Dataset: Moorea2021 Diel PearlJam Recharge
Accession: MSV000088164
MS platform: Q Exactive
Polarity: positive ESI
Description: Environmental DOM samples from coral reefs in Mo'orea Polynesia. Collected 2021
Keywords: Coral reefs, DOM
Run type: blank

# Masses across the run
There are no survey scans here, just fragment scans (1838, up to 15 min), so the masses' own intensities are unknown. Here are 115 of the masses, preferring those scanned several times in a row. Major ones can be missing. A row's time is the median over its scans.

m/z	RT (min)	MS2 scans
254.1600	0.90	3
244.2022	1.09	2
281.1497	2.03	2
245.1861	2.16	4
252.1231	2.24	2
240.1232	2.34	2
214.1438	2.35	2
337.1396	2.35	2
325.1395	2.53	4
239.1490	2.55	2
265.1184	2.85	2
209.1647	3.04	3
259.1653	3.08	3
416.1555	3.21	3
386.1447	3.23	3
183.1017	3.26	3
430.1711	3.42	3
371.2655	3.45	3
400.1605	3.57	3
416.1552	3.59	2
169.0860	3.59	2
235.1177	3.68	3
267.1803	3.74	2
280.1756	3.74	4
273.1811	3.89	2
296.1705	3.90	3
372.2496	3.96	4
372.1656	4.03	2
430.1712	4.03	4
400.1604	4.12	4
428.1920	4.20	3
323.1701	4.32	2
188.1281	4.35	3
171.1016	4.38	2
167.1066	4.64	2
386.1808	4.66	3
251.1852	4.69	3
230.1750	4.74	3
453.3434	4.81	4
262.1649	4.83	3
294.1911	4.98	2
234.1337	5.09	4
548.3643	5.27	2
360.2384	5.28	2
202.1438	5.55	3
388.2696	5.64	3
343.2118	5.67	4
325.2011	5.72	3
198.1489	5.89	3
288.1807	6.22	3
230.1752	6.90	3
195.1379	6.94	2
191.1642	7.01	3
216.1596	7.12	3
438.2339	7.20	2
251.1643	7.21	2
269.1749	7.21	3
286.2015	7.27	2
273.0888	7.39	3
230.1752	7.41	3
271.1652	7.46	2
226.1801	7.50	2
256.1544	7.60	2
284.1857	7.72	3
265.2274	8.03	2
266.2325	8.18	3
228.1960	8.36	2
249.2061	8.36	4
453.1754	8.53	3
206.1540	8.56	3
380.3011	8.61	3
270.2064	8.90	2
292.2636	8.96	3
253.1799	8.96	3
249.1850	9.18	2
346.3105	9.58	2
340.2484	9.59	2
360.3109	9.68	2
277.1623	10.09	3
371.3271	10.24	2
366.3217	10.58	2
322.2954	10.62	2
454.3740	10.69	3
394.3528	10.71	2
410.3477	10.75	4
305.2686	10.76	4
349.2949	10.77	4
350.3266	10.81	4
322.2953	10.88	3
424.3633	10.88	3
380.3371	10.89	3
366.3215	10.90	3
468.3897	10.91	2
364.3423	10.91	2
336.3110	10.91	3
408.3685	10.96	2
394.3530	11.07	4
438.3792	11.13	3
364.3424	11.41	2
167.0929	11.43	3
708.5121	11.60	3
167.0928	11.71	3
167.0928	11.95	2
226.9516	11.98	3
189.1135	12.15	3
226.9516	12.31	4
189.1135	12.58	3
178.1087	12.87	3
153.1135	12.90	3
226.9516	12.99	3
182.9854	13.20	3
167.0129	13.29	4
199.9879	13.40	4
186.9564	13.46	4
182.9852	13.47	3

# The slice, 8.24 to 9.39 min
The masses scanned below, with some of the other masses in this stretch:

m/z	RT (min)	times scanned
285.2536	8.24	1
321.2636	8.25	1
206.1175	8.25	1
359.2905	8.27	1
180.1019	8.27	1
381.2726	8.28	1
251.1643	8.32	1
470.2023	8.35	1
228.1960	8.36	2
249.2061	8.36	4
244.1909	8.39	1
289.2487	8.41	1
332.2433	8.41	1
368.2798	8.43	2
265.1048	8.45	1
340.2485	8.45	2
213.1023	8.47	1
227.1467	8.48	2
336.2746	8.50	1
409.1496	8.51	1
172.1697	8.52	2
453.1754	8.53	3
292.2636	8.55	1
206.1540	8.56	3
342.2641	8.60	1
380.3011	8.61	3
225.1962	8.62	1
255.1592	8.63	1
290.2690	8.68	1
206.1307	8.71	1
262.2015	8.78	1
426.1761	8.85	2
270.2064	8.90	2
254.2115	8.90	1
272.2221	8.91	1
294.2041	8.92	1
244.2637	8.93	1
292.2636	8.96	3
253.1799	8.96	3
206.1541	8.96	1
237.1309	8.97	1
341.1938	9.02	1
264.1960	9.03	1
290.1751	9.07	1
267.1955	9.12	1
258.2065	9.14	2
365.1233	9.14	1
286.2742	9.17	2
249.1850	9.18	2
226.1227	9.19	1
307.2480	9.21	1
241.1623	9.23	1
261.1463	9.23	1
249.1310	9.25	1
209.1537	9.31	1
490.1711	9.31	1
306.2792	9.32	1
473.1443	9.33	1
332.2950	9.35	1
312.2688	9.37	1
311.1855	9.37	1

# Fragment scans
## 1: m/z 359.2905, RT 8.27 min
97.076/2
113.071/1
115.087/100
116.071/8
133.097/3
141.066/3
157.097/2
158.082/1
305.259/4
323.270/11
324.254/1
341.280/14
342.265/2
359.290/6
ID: Likely 3-hydroxytetradecanoyl ornithine, CCCCCCCCCCCC(O)CC(=O)NC(CCCN)C(=O)O or a close isomer (C19H38N2O4, [M+H]+). Confidence 0.72.
Assigned peaks:
  115.087: C5H11N2O+
  116.071: C5H10NO2+
  323.270: C19H35N2O2+
  341.280: C19H37N2O3+
  359.290: C19H39N2O4+ (precursor)

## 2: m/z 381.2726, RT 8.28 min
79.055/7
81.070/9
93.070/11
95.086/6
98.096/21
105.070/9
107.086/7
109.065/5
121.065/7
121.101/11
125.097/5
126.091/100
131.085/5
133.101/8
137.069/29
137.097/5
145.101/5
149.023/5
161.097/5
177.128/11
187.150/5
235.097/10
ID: Appears at about the same time as scan 1, and together they fit one molecule, C19H38N2O4, as [M+H]+ there and [M+Na]+ here. [M+Na]+ of C19H38N2O4; a weak lead is 3-hydroxytetradecanoyl ornithine, CCCCCCCCCCCC(O)CC(=O)NC(CCCN)C(=O)O or something close to it. Another ion of the same compound would help confirm this. Confidence 0.67.
Assigned peaks:
  79.055: C6H7+
  81.070: C6H9+
  93.070: C7H9+
  95.086: C7H11+
  98.096: C6H12N+
  105.070: C8H9+
  107.086: C8H11+
  109.065: C7H9O+
  121.065: C8H9O+
  121.101: C9H13+
  125.097: C8H13O+
  126.091: C7H12NO+
  131.085: C10H11+
  133.101: C10H13+
  137.069: C5H10N2NaO+
  137.097: C9H13O+
  145.101: C11H13+
  161.097: C11H13O+
  177.128: C12H17O+

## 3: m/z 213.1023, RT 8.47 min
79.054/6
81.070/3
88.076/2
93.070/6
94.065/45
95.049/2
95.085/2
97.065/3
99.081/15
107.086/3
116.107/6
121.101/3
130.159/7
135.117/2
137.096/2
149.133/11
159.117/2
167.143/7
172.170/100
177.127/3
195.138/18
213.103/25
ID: [M+H]+ of C13H12N2O: 1,3-Diphenylurea, O=C(Nc1ccccc1)Nc1ccccc1. Much of the strong signal is not assigned to this ion.

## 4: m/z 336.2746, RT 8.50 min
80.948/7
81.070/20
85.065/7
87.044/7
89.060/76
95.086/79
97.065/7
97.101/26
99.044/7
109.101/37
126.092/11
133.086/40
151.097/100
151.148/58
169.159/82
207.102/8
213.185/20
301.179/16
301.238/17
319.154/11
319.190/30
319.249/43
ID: The ion is C17H38NO5+. Confidence 1.00.
Assigned peaks:
  81.070: C6H9+
  85.065: C5H9O+
  87.044: C4H7O2+
  95.086: C7H11+
  97.065: C6H9O+
  97.101: C7H13+
  99.044: C5H7O2+
  109.101: C8H13+
  151.097: C6H15O4+
  151.148: C11H19+
  169.159: C11H21O+
  301.238: C17H33O4+
  319.249: C17H35O5+

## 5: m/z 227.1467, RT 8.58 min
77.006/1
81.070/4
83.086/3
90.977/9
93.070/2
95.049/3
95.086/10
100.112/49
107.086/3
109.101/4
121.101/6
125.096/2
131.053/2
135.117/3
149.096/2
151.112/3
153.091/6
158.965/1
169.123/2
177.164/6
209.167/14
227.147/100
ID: Tentative composition C13H23OS+. The call may need more than this one scan.

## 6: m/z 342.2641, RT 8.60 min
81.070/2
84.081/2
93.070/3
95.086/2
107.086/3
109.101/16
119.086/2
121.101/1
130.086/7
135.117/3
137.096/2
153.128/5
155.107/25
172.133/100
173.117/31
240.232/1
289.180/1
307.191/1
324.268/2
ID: The ion is C19H36NO4+. Confidence 0.97.
Assigned peaks:
  109.101: C8H13+
  153.128: C10H17O+
  155.107: C9H15O2+
  172.133: C9H18NO2+
  173.117: C9H17O3+

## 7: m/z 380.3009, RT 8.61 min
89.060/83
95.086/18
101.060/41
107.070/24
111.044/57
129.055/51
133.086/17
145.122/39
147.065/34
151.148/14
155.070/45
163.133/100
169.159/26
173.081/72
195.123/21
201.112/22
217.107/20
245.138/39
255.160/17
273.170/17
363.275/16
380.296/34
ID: Tentative composition C19H42NO6+. Confidence 0.57.
Assigned peaks:
  89.060: C4H9O2+
  95.086: C7H11+
  101.060: C5H9O2+
  107.070: C4H11O3+
  111.044: C6H7O2+
  129.055: C6H9O3+
  133.086: C6H13O3+
  145.122: C8H17O2+
  147.065: C6H11O4+
  151.148: C11H19+
  155.070: C8H11O3+
  163.133: C8H19O3+
  169.159: C11H21O+
  173.081: C8H13O4+
  195.123: C8H19O5+
  201.112: C10H17O4+
  363.275: C19H39O6+

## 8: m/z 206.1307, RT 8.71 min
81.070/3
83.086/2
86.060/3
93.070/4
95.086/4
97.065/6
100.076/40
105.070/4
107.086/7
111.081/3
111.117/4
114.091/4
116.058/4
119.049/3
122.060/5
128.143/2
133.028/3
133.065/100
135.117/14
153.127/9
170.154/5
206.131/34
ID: By mass alone: 153.127 C10H17O+, 135.117 C10H15+, 107.086 C8H11+, 100.076 C5H10NO+, 97.065 C6H9O+.

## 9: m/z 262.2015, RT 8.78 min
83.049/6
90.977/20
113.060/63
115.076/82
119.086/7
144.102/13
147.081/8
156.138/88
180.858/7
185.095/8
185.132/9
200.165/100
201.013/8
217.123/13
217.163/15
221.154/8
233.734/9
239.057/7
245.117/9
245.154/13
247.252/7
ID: Ranked ion formulas (unconfirmed): C13H28NO4+, score 0.59. Under C13H28NO4+: assigned product ions: 200.165 C11H22NO2+, 156.138 C9H18NO+, 119.086 C9H11+, 115.076 C6H11O2+, 113.060 C6H9O2+, 83.049 C5H7O+.

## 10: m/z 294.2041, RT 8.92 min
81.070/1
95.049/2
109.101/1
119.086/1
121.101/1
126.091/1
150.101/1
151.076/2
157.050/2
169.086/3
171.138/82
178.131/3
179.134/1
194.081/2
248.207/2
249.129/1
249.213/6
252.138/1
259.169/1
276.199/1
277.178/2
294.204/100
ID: C15H29NNaO3+; most likely C15H29NO3 as [M+Na]+. No structure assigned. Another ion of the same compound would help confirm this. Confidence 0.92.
Assigned peaks:
  171.138: C10H19O2+
  294.204: C15H29NNaO3+ (precursor)

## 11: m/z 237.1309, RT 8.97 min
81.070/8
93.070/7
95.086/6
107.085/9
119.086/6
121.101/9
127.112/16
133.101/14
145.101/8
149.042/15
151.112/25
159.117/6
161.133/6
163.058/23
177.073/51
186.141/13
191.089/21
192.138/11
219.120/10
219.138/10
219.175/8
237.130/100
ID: The ion is C14H21OS+. Confidence 0.98.
Assigned peaks:
  81.070: C6H9+
  93.070: C7H9+
  95.086: C7H11+
  107.085: C8H11+
  119.086: C9H11+
  121.101: C9H13+
  127.112: C8H15O+
  133.101: C10H13+
  145.101: C11H13+
  149.042: C9H9S+
  151.112: C10H15O+
  159.117: C12H15+
  161.133: C12H17+
  163.058: C10H11S+
  177.073: C11H13S+
  186.141: C14H18+•
  191.089: C12H15S+
  219.120: C14H19S+
  237.130: C14H21OS+ (precursor)

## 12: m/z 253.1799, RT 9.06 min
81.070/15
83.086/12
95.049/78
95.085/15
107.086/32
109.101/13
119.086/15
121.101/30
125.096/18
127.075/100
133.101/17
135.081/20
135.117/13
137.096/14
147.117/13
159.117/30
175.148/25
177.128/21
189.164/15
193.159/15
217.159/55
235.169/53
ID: C15H25O3+; most likely C15H24O3 as [M+H]+. No structure assigned. Confidence 0.98.
Assigned peaks:
  81.070: C6H9+
  83.086: C6H11+
  95.049: C6H7O+
  95.085: C7H11+
  107.086: C8H11+
  109.101: C8H13+
  119.086: C9H11+
  121.101: C9H13+
  125.096: C8H13O+
  127.075: C7H11O2+
  133.101: C10H13+
  135.081: C9H11O+
  135.117: C10H15+
  137.096: C9H13O+
  147.117: C11H15+
  159.117: C12H15+
  175.148: C13H19+
  177.128: C12H17O+
  189.164: C14H21+
  193.159: C13H21O+
  217.159: C15H21O+
  235.169: C15H23O2+

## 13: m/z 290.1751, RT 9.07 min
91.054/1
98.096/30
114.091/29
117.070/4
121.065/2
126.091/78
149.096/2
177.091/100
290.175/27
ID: The ion is C17H24NO3+. Confidence 0.99.
Assigned peaks:
  98.096: C6H12N+
  114.091: C6H12NO+
  126.091: C7H12NO+
  177.091: C11H13O2+
  290.175: C17H24NO3+ (precursor)

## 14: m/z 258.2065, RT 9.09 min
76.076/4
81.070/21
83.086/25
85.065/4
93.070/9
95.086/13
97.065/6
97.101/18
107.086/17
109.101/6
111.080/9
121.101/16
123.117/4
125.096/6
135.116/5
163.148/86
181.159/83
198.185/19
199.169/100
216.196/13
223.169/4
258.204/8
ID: The ion is C14H28NO3+. Confidence 1.00.
Assigned peaks:
  81.070: C6H9+
  83.086: C6H11+
  93.070: C7H9+
  95.086: C7H11+
  97.065: C6H9O+
  97.101: C7H13+
  107.086: C8H11+
  109.101: C8H13+
  111.080: C7H11O+
  121.101: C9H13+
  123.117: C9H15+
  125.096: C8H13O+
  135.116: C10H15+
  163.148: C12H19+
  181.159: C12H21O+
  198.185: C12H24NO+
  199.169: C12H23O2+
  216.196: C12H26NO2+
  223.169: C14H23O2+
  258.204: C14H28NO3+ (precursor)

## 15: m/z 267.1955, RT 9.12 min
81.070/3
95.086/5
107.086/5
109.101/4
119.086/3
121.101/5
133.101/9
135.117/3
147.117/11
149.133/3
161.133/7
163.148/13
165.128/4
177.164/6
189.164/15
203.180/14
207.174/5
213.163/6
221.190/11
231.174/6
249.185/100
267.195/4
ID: C16H27O3+; most likely C16H26O3 as [M+H]+. No structure assigned. Confidence 0.96.
Assigned peaks:
  95.086: C7H11+
  107.086: C8H11+
  121.101: C9H13+
  133.101: C10H13+
  147.117: C11H15+
  161.133: C12H17+
  163.148: C12H19+
  165.128: C11H17O+
  177.164: C13H21+
  189.164: C14H21+
  203.180: C15H23+
  207.174: C14H23O+
  213.163: C16H21+
  221.190: C15H25O+
  231.174: C16H23O+
  249.185: C16H25O2+
  267.195: C16H27O3+ (precursor)

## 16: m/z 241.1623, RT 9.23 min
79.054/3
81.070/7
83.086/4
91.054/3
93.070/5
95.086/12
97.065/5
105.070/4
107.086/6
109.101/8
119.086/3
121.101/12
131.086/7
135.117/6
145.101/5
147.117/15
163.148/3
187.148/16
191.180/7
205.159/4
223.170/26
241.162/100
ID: By mass alone: 163.148 C12H19+, 135.117 C10H15+, 121.101 C9H13+, 109.101 C8H13+, 107.086 C8H11+, 97.065 C6H9O+, 95.086 C7H11+, 93.070 C7H9+, 83.086 C6H11+, 81.070 C6H9+, 79.054 C6H7+.

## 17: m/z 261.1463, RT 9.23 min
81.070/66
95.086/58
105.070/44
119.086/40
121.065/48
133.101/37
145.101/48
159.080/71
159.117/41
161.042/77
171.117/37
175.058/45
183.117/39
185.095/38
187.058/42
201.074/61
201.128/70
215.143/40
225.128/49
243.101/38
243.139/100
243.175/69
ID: The ion is C14H22NaO3+. Another ion of the same compound would help confirm this. Confidence 0.95.
Assigned peaks:
  81.070: C6H9+
  95.086: C7H11+
  105.070: C8H9+
  119.086: C9H11+
  121.065: C8H9O+
  133.101: C10H13+
  145.101: C11H13+
  159.080: C11H11O+
  159.117: C12H15+
  171.117: C13H15+
  183.117: C14H15+
  201.128: C14H17O+

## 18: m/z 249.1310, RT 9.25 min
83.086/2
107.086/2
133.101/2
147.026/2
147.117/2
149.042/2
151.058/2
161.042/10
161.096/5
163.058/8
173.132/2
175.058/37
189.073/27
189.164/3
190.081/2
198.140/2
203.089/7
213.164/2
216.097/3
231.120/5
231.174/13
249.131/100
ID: The ion is C15H21OS+. Confidence 0.91.
Assigned peaks:
  83.086: C6H11+
  107.086: C8H11+
  133.101: C10H13+
  147.026: C9H7S+
  147.117: C11H15+
  149.042: C9H9S+
  151.058: C9H11S+
  161.042: C10H9S+
  161.096: C11H13O+
  163.058: C10H11S+
  173.132: C13H17+
  175.058: C11H11S+
  189.073: C12H13S+
  189.164: C14H21+
  203.089: C13H15S+
  231.120: C15H19S+
  249.131: C15H21OS+ (precursor)

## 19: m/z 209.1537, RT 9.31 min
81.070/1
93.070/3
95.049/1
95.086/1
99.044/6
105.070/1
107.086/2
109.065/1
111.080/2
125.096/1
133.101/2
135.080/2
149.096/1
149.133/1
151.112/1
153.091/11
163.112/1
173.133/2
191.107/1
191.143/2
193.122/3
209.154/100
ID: The ion is C13H21O2+. Confidence 1.00.
Assigned peaks:
  81.070: C6H9+
  93.070: C7H9+
  95.049: C6H7O+
  95.086: C7H11+
  99.044: C5H7O2+
  105.070: C8H9+
  107.086: C8H11+
  109.065: C7H9O+
  111.080: C7H11O+
  125.096: C8H13O+
  133.101: C10H13+
  135.080: C9H11O+
  149.096: C10H13O+
  149.133: C11H17+
  151.112: C10H15O+
  153.091: C9H13O2+
  163.112: C11H15O+
  173.133: C13H17+
  191.143: C13H19O+
  193.122: C12H17O2+
  209.154: C13H21O2+ (precursor)

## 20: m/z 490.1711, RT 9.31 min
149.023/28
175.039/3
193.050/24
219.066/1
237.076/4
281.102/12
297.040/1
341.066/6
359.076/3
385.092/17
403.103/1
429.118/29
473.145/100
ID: C24H28NO10+; most likely C24H24O10 as [M+NH4]+. No structure assigned. Confidence 0.99.
Possible structures for C24H24O10 [M+NH4]+ (probability):
  O=C1OCCOCCOC(=O)c2ccc(cc2)C(=O)OCCOCCOC(=O)c2ccc1cc2 (0.22)
  O=C1OCCOCCOC(=O)c2cccc(c2)C(=O)OCCOCCOC(=O)c2cccc1c2 (0.13)
  O=C1OCCOCCOC(=O)c2ccccc2C(=O)OCCOCCOC(=O)c2ccccc21 (0.05)
  something else (0.60)
Assigned peaks:
  149.023: C8H5O3+
  193.050: C10H9O4+
  237.076: C12H13O5+
  281.102: C14H17O6+
  341.066: C18H13O7+
  385.092: C20H17O8+
  429.118: C22H21O9+
  473.145: C24H25O10+

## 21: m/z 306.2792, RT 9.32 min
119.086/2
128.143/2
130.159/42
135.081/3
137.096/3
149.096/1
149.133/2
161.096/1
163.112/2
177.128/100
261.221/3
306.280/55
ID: C20H36NO+; most likely C20H35NO as [M+H]+. No structure assigned. Confidence 0.78.
Possible structures for C20H35NO [M+H]+ (probability):
  2-tert-butyl-6-[(dibutylamino)methyl]-4-methylphenol, CCCCN(CCCC)Cc1cc(C)cc(C(C)(C)C)c1O (0.34)
  2-tert-butyl-4-[(dibutylamino)methyl]-6-methylphenol, CCCCN(CCCC)Cc1cc(C)c(O)c(C(C)(C)C)c1 (0.04)
  something else (0.62)
Assigned peaks:
  130.159: C8H20N+
  177.128: C12H17O+
  306.280: C20H36NO+ (precursor)

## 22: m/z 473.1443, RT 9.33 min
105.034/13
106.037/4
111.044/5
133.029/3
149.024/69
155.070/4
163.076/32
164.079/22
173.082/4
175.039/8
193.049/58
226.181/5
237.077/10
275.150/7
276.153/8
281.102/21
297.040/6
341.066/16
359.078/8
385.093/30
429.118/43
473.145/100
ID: Appears at about the same time as scan 20, and the two masses fit one molecule, C24H24O10, as [M+NH4]+ there and [M+H]+ here. [M+H]+ of C24H24O10; a weak lead is O=C1OCCOCCOC(=O)c2ccc(cc2)C(=O)OCCOCCOC(=O)c2ccc1cc2 or something close to it. Confidence 0.51. Class: Carboxylic acids and derivatives.
Possible structures for C24H24O10 [M+H]+ (probability):
  O=C1OCCOCCOC(=O)c2ccc(cc2)C(=O)OCCOCCOC(=O)c2ccc1cc2 (0.26)
  O=C1OCCOCCOC(=O)c2ccccc2C(=O)OCCOCCOC(=O)c2ccccc21 (0.06)
  something else (0.68)
Assigned peaks:
  105.034: C7H5O+
  111.044: C6H7O2+
  133.029: C8H5O2+
  149.024: C8H5O3+
  155.070: C8H11O3+
  163.076: C10H11O2+
  173.082: C8H13O4+
  175.039: C10H7O3+
  193.049: C10H9O4+
  237.077: C12H13O5+
  281.102: C14H17O6+
  297.040: C16H9O6+
  341.066: C18H13O7+
  385.093: C20H17O8+
  429.118: C22H21O9+
  473.145: C24H25O10+ (precursor)

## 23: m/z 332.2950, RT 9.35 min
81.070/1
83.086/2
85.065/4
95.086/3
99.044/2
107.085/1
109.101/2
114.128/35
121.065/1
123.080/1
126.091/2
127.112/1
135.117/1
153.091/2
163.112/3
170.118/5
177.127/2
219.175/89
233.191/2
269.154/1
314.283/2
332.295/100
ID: The ion is C22H38NO+. Confidence 1.00.
Assigned peaks:
  85.065: C5H9O+
  114.128: C7H16N+
  219.175: C15H23O+
  332.295: C22H38NO+ (precursor)

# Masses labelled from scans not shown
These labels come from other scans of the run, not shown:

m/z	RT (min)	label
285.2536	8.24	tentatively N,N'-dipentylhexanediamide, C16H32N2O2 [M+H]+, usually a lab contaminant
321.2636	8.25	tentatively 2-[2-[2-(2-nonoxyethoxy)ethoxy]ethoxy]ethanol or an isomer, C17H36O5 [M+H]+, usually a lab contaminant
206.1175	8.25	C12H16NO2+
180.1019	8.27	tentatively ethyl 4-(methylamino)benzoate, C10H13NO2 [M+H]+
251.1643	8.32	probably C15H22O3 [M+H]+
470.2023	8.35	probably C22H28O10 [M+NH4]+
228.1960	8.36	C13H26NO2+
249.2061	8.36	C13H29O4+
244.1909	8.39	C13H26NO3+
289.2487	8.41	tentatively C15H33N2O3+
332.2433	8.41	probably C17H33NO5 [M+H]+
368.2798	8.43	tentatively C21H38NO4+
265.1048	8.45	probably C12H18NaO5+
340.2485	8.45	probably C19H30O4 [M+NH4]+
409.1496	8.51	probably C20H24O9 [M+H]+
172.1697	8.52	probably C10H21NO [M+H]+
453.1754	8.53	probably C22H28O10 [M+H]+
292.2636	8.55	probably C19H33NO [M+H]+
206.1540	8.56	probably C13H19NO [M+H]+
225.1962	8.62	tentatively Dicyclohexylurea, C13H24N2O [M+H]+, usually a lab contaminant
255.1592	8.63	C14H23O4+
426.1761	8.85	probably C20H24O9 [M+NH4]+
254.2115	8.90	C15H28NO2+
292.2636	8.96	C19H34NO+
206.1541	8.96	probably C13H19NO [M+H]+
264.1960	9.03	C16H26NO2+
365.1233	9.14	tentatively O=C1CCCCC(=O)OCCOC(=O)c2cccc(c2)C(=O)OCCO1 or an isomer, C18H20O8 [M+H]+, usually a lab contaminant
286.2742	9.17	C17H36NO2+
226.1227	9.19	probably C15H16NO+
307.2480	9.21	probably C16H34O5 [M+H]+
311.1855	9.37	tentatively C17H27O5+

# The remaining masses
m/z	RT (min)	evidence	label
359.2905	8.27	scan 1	likely 3-hydroxytetradecanoyl ornithine or an isomer, C19H38N2O4 [M+H]+
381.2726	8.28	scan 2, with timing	probably [M+Na]+ of the molecule that gives 359.2905 (likely 3-hydroxytetradecanoyl ornithine or an isomer)
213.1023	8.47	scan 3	likely 1,3-Diphenylurea, C13H12N2O [M+H]+ (the spectrum may be mixed), usually a lab contaminant
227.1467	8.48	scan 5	tentatively C13H23OS+
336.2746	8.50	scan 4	C17H38NO5+
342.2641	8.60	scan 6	C19H36NO4+
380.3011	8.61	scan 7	tentatively C19H42NO6+
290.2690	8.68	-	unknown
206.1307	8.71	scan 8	unknown
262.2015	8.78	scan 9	unknown
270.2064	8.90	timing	probably [M+NH4]+ of the molecule that gives 253.1799 (C15H24O3)
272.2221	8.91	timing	probably [M+H]+ of the molecule that gives 294.2041 (C15H29NO3)
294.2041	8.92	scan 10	probably C15H29NO3 [M+Na]+
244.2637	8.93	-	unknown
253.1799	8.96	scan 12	probably C15H24O3 [M+H]+
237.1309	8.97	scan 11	C14H21OS+
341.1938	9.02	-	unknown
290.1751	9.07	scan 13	C17H24NO3+
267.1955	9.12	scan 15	probably C16H26O3 [M+H]+
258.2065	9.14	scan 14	C14H28NO3+
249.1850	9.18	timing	probably [M+H-H2O]+ of the molecule that gives 267.1955 (C16H26O3)
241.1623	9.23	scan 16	unknown
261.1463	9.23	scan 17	probably C14H22NaO3+
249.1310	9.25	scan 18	C15H21OS+
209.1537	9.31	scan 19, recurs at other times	C13H21O2+ (perhaps background, or a peak's tail)
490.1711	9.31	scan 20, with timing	probably [M+NH4]+ of the molecule that gives 473.1443 (C24H24O10), usually a lab contaminant
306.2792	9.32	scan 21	probably C20H35NO [M+H]+
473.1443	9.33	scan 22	tentatively O=C1OCCOCCOC(=O)c2ccc(cc2)C(=O)OCCOCCOC(=O)c2ccc1cc2 or an isomer, C24H24O10 [M+H]+, usually a lab contaminant
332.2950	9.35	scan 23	C22H38NO+
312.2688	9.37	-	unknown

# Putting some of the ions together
- At 8.27 min, 2 masses probably come from one molecule, likely 3-hydroxytetradecanoyl ornithine or an isomer (C19H38N2O4): 359.2905 [M+H]+ and 381.2726 [M+Na]+.
- At 8.92 min, 2 masses probably come from one molecule, C15H29NO3: 294.2041 [M+Na]+ and 272.2221 [M+H]+.
- At 8.96 min, 2 masses probably come from one molecule, C15H24O3: 253.1799 [M+H]+ and 270.2064 [M+NH4]+.
- At 9.12 min, 2 masses probably come from one molecule, C16H26O3: 267.1955 [M+H]+ and 249.1850 [M+H-H2O]+.
- At 9.33 min, 2 masses probably come from one molecule, tentatively O=C1OCCOCCOC(=O)c2ccc(cc2)C(=O)OCCOCCOC(=O)c2ccc1cc2 or an isomer (C24H24O10), usually a lab contaminant: 473.1443 [M+H]+ and 490.1711 [M+NH4]+.